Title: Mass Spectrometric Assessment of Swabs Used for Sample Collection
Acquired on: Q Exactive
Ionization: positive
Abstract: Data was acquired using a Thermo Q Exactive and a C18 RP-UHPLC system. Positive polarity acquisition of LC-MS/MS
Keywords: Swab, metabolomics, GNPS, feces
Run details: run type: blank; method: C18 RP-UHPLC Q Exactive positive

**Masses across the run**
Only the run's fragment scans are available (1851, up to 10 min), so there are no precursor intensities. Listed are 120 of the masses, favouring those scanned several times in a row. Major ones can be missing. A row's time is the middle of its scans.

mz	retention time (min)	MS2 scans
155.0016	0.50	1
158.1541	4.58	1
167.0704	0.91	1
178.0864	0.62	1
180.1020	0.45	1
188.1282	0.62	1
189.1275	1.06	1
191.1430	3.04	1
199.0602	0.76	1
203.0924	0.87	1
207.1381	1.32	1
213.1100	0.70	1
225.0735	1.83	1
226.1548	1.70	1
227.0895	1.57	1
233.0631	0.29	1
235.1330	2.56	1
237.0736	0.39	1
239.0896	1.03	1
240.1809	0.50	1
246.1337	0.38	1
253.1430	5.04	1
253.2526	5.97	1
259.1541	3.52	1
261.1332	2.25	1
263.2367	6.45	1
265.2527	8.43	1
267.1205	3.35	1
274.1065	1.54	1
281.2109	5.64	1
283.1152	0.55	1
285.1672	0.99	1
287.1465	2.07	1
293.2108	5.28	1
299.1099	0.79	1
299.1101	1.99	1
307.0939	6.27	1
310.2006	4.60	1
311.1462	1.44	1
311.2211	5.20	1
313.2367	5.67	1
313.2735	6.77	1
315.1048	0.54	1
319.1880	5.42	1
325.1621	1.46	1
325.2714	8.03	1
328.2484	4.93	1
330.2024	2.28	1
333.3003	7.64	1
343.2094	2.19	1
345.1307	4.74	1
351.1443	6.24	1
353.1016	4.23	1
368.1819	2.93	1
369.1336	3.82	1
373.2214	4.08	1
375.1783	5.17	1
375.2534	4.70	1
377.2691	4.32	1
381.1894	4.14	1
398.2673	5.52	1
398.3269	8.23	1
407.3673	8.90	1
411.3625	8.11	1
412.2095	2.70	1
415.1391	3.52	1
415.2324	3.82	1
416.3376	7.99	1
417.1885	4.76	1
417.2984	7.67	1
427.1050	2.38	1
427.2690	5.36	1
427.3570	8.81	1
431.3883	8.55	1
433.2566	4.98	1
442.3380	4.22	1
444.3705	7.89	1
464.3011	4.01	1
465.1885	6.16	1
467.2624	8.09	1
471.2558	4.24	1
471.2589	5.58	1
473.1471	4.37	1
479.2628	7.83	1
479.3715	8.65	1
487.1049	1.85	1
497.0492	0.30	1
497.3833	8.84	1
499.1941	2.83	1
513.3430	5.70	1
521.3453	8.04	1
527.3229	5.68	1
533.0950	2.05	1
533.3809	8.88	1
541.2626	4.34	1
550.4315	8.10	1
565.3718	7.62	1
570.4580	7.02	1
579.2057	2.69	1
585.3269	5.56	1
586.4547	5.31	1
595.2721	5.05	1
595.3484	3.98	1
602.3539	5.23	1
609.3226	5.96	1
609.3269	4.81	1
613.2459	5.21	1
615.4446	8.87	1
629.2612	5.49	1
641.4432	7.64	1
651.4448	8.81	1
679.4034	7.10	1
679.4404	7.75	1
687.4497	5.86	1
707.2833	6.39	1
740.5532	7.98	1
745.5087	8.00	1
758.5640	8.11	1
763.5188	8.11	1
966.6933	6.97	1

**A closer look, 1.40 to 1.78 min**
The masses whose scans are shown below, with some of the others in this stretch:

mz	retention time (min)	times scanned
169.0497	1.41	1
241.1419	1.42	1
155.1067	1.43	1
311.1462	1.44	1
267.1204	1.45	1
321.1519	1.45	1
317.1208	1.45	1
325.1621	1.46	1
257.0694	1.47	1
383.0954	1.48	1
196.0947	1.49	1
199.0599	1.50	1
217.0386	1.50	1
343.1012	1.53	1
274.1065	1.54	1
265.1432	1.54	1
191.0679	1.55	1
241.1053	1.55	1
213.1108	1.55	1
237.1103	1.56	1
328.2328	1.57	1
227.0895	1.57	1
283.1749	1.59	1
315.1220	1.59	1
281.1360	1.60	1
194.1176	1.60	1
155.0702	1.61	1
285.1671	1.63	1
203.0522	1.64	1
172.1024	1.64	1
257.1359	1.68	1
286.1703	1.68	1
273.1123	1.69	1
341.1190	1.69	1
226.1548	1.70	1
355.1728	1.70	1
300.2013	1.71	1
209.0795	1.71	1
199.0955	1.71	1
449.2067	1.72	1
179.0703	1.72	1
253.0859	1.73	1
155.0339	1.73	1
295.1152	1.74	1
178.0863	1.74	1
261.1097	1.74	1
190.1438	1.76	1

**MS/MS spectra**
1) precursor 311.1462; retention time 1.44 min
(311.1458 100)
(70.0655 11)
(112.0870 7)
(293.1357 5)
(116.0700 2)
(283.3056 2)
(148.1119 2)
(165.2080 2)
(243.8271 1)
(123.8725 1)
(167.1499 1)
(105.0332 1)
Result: Neutral losses: H2O to 293.1357. Candidate ion formulas, none certain: C12H19N6O4+, score 0.85. Top candidate: [M+H]+ of C12H18N6O4. Under C12H19N6O4+: fragments: 293.1357 C12H17N6O3+, 116.0700 C5H10NO2+, 112.0870 C5H10N3+, 105.0332 C7H5O+, 70.0655 C4H8N+. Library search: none.

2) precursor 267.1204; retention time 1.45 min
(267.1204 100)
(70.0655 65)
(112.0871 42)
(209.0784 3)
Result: Candidate ion formulas, none certain: C10H15N6O3+, score 0.71. Top candidate: [M+H]+ of C10H14N6O3. Under C10H15N6O3+: assigned product ions: 209.0784 C7H9N6O2+, 112.0871 C5H10N3+, 70.0655 C4H8N+. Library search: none.

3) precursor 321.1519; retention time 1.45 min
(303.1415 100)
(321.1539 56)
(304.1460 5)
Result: Tentative composition C12H26NaO8+. A better scan would help confirm this.
Assigned peaks:
- 321.1539 = precursor
- 303.1415 = C12H24NaO7+

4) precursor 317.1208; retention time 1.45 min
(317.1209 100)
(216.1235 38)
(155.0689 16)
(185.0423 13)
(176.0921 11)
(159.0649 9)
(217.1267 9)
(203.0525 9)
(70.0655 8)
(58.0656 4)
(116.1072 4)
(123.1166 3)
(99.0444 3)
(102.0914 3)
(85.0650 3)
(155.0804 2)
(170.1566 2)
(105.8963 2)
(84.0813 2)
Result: Neutral losses: C6H10O5 to 155.0689. Fragments with one fitting formula: 123.1166 C9H15+, 116.1072 C6H14NO+, 102.0914 C5H12NO+, 99.0444 C5H7O2+, 85.0650 C5H9O+, 84.0813 C5H10N+, 70.0655 C4H8N+, 58.0656 C3H8N+. Formula: undetermined. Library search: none.

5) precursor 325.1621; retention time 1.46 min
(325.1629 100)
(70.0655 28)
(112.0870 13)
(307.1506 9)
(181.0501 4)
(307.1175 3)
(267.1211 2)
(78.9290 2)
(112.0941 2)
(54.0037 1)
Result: Candidate ion formulas, none certain: C13H21N6O4+, score 0.77. Top candidate: [M+H]+ of C13H20N6O4. Under C13H21N6O4+: fragments: 307.1506 C13H19N6O3+, 267.1211 C10H15N6O3+, 181.0501 C9H9O4+, 112.0870 C5H10N3+, 70.0655 C4H8N+. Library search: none.

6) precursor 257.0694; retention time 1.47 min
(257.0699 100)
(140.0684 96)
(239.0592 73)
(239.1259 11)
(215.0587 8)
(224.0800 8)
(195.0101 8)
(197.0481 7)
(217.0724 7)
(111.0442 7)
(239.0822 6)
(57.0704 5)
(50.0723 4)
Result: Neutral losses: H2O to 239.0592. Fragments with one fitting formula: 111.0442 C6H7O2+, 57.0704 C4H9+. Formula: undetermined. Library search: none.

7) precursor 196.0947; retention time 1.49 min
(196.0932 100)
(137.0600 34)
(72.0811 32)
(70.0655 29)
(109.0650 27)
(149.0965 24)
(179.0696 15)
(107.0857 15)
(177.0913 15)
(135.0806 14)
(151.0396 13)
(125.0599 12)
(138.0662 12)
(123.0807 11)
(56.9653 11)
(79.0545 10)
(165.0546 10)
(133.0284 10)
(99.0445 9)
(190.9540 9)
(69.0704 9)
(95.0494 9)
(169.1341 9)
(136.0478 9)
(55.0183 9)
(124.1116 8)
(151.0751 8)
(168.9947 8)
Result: Neutral losses: NH3 to 179.0696. Fragments with one fitting formula: 99.0445 C5H7O2+, 72.0811 C4H10N+, 70.0655 C4H8N+, 69.0704 C5H9+, 55.0183 C3H3O+. Formula: undetermined. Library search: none.

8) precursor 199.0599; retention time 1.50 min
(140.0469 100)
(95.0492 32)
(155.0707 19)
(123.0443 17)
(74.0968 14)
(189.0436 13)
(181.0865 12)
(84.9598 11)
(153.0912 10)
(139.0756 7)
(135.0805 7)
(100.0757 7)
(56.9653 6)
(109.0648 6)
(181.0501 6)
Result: [M+H]+ of C9H10O5; a weak lead is Syringic acid, COc1cc(C(=O)O)cc(OC)c1O or something close to it. Class: Benzene and substituted derivatives.
Assigned peaks:
- 181.0501 = C9H9O4+
- 155.0707 = C8H11O3+
- 140.0469 = C7H8O3+•
- 123.0443 = C7H7O2+
- 109.0648 = C7H9O+
- 95.0492 = C6H7O+
Possible structures for C9H10O5 [M+H]+ (probability):
- Syringic acid, COc1cc(C(=O)O)cc(OC)c1O, p=34%
- 3-Hydroxy-4,5-dimethoxybenzoic acid, COc1cc(C(=O)O)cc(O)c1OC, p=19%
- other, p=47%

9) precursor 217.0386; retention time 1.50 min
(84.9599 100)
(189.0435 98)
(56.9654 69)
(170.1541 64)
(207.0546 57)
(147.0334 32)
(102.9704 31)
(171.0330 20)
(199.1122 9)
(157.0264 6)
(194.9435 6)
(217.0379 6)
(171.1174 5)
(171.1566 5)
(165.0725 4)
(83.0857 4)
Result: Likely calcium adduct ion: CaC7H13O5+.

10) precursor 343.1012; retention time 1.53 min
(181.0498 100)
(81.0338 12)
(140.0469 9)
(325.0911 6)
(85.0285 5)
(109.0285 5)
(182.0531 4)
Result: [M+H-H2O]+ of C15H20O10; a weak lead is COc1cc(C(=O)OCC2OC(O)C(O)C(O)C2O)cc(OC)c1O or something close to it. Class: Tannins.
Assigned peaks:
- 325.0911 = C15H17O8+
- 181.0498 = C9H9O4+
- 109.0285 = C6H5O2+
- 85.0285 = C4H5O2+
- 81.0338 = C5H5O+
Possible structures for C15H20O10 [M+H-H2O]+ (probability):
- COc1cc(C(=O)OCC2OC(O)C(O)C(O)C2O)cc(OC)c1O, p=36%
- Benzoic acid + 1O, 2MeO, O-Hex, COc1cc(C(=O)OC2OC(CO)C(O)C(O)C2O)cc(OC)c1O, p=5%
- other, p=59%

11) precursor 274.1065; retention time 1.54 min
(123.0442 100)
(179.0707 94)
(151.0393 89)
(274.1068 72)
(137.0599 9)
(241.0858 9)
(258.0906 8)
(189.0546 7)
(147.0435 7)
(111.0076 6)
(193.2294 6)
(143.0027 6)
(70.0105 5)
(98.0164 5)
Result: Candidate ion formulas, none certain: C15H16NO4+, score 0.58. Top candidate: [M+H]+ of C15H15NO4. Under C15H16NO4+: assigned product ions: 189.0546 C11H9O3+, 179.0707 C10H11O3+, 151.0393 C8H7O3+, 147.0435 C9H7O2+, 137.0599 C8H9O2+, 123.0442 C7H7O2+, 111.0076 C5H3O3+. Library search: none.

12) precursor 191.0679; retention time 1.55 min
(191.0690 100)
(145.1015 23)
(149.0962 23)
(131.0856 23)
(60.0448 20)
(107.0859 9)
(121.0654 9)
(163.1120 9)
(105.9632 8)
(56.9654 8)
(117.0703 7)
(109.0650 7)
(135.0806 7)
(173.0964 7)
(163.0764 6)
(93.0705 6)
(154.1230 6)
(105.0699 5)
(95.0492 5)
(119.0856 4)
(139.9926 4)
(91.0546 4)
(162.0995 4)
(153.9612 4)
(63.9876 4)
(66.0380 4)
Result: Fragments with one fitting formula: 135.0806 C9H11O+, 121.0654 C8H9O+, 119.0856 C9H11+, 109.0650 C7H9O+, 107.0859 C8H11+, 105.0699 C8H9+, 95.0492 C6H7O+, 93.0705 C7H9+, 91.0546 C7H7+, 60.0448 C2H6NO+. Formula: undetermined. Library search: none.

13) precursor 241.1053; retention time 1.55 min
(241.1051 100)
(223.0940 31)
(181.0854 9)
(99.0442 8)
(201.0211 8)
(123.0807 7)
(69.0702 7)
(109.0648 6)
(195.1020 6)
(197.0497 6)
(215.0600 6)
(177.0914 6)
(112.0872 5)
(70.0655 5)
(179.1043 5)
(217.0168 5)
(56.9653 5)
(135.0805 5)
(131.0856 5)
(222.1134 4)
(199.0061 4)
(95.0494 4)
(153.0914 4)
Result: Neutral losses: H2O to 223.0940, C2H4O2 to 181.0854. Fragments with one fitting formula: 135.0805 C9H11O+, 131.0856 C10H11+, 112.0872 C5H10N3+, 109.0648 C7H9O+, 99.0442 C5H7O2+, 70.0655 C4H8N+, 69.0702 C5H9+. Candidate ion formulas, none certain: C8H13N6O3+, score 0.30. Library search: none.

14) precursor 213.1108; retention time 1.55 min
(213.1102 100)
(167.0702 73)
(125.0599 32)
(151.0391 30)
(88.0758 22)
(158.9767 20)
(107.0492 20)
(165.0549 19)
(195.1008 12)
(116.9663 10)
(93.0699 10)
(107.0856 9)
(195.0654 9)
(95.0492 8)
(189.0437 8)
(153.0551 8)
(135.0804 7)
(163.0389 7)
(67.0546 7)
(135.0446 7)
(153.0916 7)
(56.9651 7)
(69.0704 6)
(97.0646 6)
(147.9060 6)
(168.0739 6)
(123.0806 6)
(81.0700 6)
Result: Neutral losses: H2O to 195.1008, C2H6O to 167.0702. Fragments with one fitting formula: 153.0916 C9H13O2+, 153.0551 C8H9O3+, 135.0804 C9H11O+, 125.0599 C7H9O2+, 123.0806 C8H11O+, 107.0856 C8H11+, 107.0492 C7H7O+, 97.0646 C6H9O+, 95.0492 C6H7O+, 93.0699 C7H9+, 88.0758 C4H10NO+, 81.0700 C6H9+, 69.0704 C5H9+, 67.0546 C5H7+. Formula: undetermined. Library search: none.

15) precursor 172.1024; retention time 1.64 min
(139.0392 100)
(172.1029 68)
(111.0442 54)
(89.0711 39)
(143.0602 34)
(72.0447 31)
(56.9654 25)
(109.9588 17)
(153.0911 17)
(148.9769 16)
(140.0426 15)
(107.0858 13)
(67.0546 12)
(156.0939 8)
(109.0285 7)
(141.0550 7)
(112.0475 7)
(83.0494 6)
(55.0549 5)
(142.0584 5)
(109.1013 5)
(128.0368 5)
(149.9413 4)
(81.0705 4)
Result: Formula: undetermined. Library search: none.

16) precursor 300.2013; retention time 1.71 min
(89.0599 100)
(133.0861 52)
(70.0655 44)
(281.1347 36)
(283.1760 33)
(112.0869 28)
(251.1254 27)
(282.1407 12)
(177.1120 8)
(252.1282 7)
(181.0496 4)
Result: Ion formula C12H30NO7+; adduct and structure open. A better scan would help confirm this.
Assigned peaks:
- 283.1760 = C12H27O7+
- 133.0861 = C6H13O3+
- 89.0599 = C4H9O2+

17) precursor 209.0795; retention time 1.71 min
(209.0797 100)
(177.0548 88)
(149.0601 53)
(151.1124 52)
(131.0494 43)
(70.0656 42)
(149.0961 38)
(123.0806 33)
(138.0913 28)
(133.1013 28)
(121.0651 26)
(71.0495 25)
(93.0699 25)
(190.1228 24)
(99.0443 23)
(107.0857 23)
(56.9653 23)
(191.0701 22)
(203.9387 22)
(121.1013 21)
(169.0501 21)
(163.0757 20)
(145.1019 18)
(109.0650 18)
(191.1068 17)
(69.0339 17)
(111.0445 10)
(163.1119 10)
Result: Neutral losses: H2O to 191.0701, CH4O to 177.0548. Fragments with one fitting formula: 149.0961 C10H13O+, 133.1013 C10H13+, 123.0806 C8H11O+, 121.0651 C8H9O+, 111.0445 C6H7O2+, 109.0650 C7H9O+, 107.0857 C8H11+, 99.0443 C5H7O2+, 93.0699 C7H9+, 71.0495 C4H7O+, 70.0656 C4H8N+, 69.0339 C4H5O+. Formula: undetermined. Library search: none.

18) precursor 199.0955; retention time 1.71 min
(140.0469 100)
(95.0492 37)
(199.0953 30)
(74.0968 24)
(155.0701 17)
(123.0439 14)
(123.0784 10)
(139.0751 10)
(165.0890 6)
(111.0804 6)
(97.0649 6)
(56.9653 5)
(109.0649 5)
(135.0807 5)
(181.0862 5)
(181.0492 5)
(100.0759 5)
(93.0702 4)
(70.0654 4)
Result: Tentative composition C10H15O4+. A better scan would help confirm this.
Assigned peaks:
- 199.0953 = precursor
- 181.0862 = C10H13O3+
- 155.0701 = C8H11O3+
- 140.0469 = C7H8O3+•
- 139.0751 = C8H11O2+
- 135.0807 = C9H11O+
- 123.0439 = C7H7O2+
- 111.0804 = C7H11O+
- 109.0649 = C7H9O+
- 97.0649 = C6H9O+
- 95.0492 = C6H7O+
- 93.0702 = C7H9+
Possible structures for C10H14O4 [M+H]+ (probability):
- 1-(2-methyl-5-oxooxolan-2-yl)pentane-1,4-dione, CC(=O)CCC(=O)C1(C)CCC(=O)O1, p=9%
- 2-methylidene-5-oxo-3-(2-oxopropyl)hexanoic acid, C=C(C(=O)O)C(CC(C)=O)CC(C)=O, p=3%
- other, p=88%

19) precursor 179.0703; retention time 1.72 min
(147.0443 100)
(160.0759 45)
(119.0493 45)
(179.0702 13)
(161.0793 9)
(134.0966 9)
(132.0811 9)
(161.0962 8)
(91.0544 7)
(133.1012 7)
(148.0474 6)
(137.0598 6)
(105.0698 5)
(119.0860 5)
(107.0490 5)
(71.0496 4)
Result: Ion formula C10H11O3+; adduct and structure open. A better scan would help confirm this.
Assigned peaks:
- 179.0702 = precursor
- 147.0443 = C9H7O2+
- 137.0598 = C8H9O2+
- 119.0493 = C8H7O+
- 107.0490 = C7H7O+
- 105.0698 = C8H9+
- 91.0544 = C7H7+
- 71.0496 = C4H7O+
Possible structures for C10H10O3 [M+H]+ (probability):
- Methyl 4-hydroxycinnamate, COC(=O)C=Cc1ccc(O)cc1, p=36%
- Coniferyl aldehyde, COc1cc(C=CC=O)ccc1O, p=7%
- other, p=57%

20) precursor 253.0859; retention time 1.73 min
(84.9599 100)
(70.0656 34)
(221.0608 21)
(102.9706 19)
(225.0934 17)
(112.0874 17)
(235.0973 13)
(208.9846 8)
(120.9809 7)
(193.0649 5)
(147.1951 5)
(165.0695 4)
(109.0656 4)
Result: Neutral losses: CH4O to 221.0608. Fragments with one fitting formula: 112.0874 C5H10N3+, 70.0656 C4H8N+. Formula: undetermined. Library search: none.

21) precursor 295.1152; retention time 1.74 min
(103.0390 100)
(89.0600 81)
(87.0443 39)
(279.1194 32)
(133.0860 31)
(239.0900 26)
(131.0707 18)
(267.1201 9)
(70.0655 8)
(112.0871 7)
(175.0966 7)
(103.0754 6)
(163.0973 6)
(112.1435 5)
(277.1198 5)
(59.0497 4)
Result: Fragments with one fitting formula: 133.0860 C6H13O3+, 131.0707 C6H11O3+, 112.0871 C5H10N3+, 103.0754 C5H11O2+, 103.0390 C4H7O3+, 89.0600 C4H9O2+, 87.0443 C4H7O2+, 70.0655 C4H8N+. Candidate ion formulas, none certain: C11H15N6O4+, score 0.38; C13H20NaO6+, score 0.12. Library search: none.

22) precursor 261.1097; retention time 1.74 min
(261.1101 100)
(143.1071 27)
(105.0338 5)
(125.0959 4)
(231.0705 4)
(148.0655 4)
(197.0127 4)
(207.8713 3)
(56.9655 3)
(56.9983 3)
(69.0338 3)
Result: Fragments with one fitting formula: 143.1071 C8H15O2+, 69.0338 C4H5O+. Candidate ion formulas, none certain: C10H22KO5+, score 0.10. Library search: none.

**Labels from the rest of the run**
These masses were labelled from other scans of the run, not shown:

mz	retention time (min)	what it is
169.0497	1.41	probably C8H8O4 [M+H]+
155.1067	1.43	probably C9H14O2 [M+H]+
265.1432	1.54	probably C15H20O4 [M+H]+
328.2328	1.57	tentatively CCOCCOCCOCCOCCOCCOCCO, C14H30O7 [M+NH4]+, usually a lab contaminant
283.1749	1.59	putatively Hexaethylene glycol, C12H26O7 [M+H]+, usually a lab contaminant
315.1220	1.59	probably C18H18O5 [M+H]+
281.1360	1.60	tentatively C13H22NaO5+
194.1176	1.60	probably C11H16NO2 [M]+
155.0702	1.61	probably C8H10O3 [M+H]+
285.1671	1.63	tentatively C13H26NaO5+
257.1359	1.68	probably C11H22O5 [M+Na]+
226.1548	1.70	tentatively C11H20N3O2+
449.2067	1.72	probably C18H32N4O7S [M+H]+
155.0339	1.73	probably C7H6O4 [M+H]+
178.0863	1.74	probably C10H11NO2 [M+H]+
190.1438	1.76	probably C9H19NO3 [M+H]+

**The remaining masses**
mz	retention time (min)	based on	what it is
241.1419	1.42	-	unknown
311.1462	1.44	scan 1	unknown
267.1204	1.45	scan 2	unknown
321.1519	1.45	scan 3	tentatively C12H26NaO8+
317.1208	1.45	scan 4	unknown
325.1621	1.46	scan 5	unknown
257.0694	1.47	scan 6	unknown
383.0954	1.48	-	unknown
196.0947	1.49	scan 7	unknown
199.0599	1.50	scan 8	tentatively Syringic acid or an isomer, C9H10O5 [M+H]+
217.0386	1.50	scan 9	probably a calcium adduct ion
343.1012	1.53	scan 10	tentatively COc1cc(C(=O)OCC2OC(O)C(O)C(O)C2O)cc(OC)c1O or an isomer, C15H20O10 [M+H-H2O]+
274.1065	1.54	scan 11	unknown
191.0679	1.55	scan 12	unknown
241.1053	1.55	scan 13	unknown
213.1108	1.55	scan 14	unknown
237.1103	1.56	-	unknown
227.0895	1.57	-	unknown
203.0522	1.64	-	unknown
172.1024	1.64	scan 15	unknown
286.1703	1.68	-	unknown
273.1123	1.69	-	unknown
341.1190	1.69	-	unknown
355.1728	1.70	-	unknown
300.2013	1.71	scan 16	probably C12H30NO7+
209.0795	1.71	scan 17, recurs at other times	unknown (perhaps background, or a peak's tail)
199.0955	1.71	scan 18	tentatively C10H15O4+
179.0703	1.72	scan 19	probably C10H11O3+
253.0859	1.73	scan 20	unknown
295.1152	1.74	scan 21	unknown
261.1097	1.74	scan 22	unknown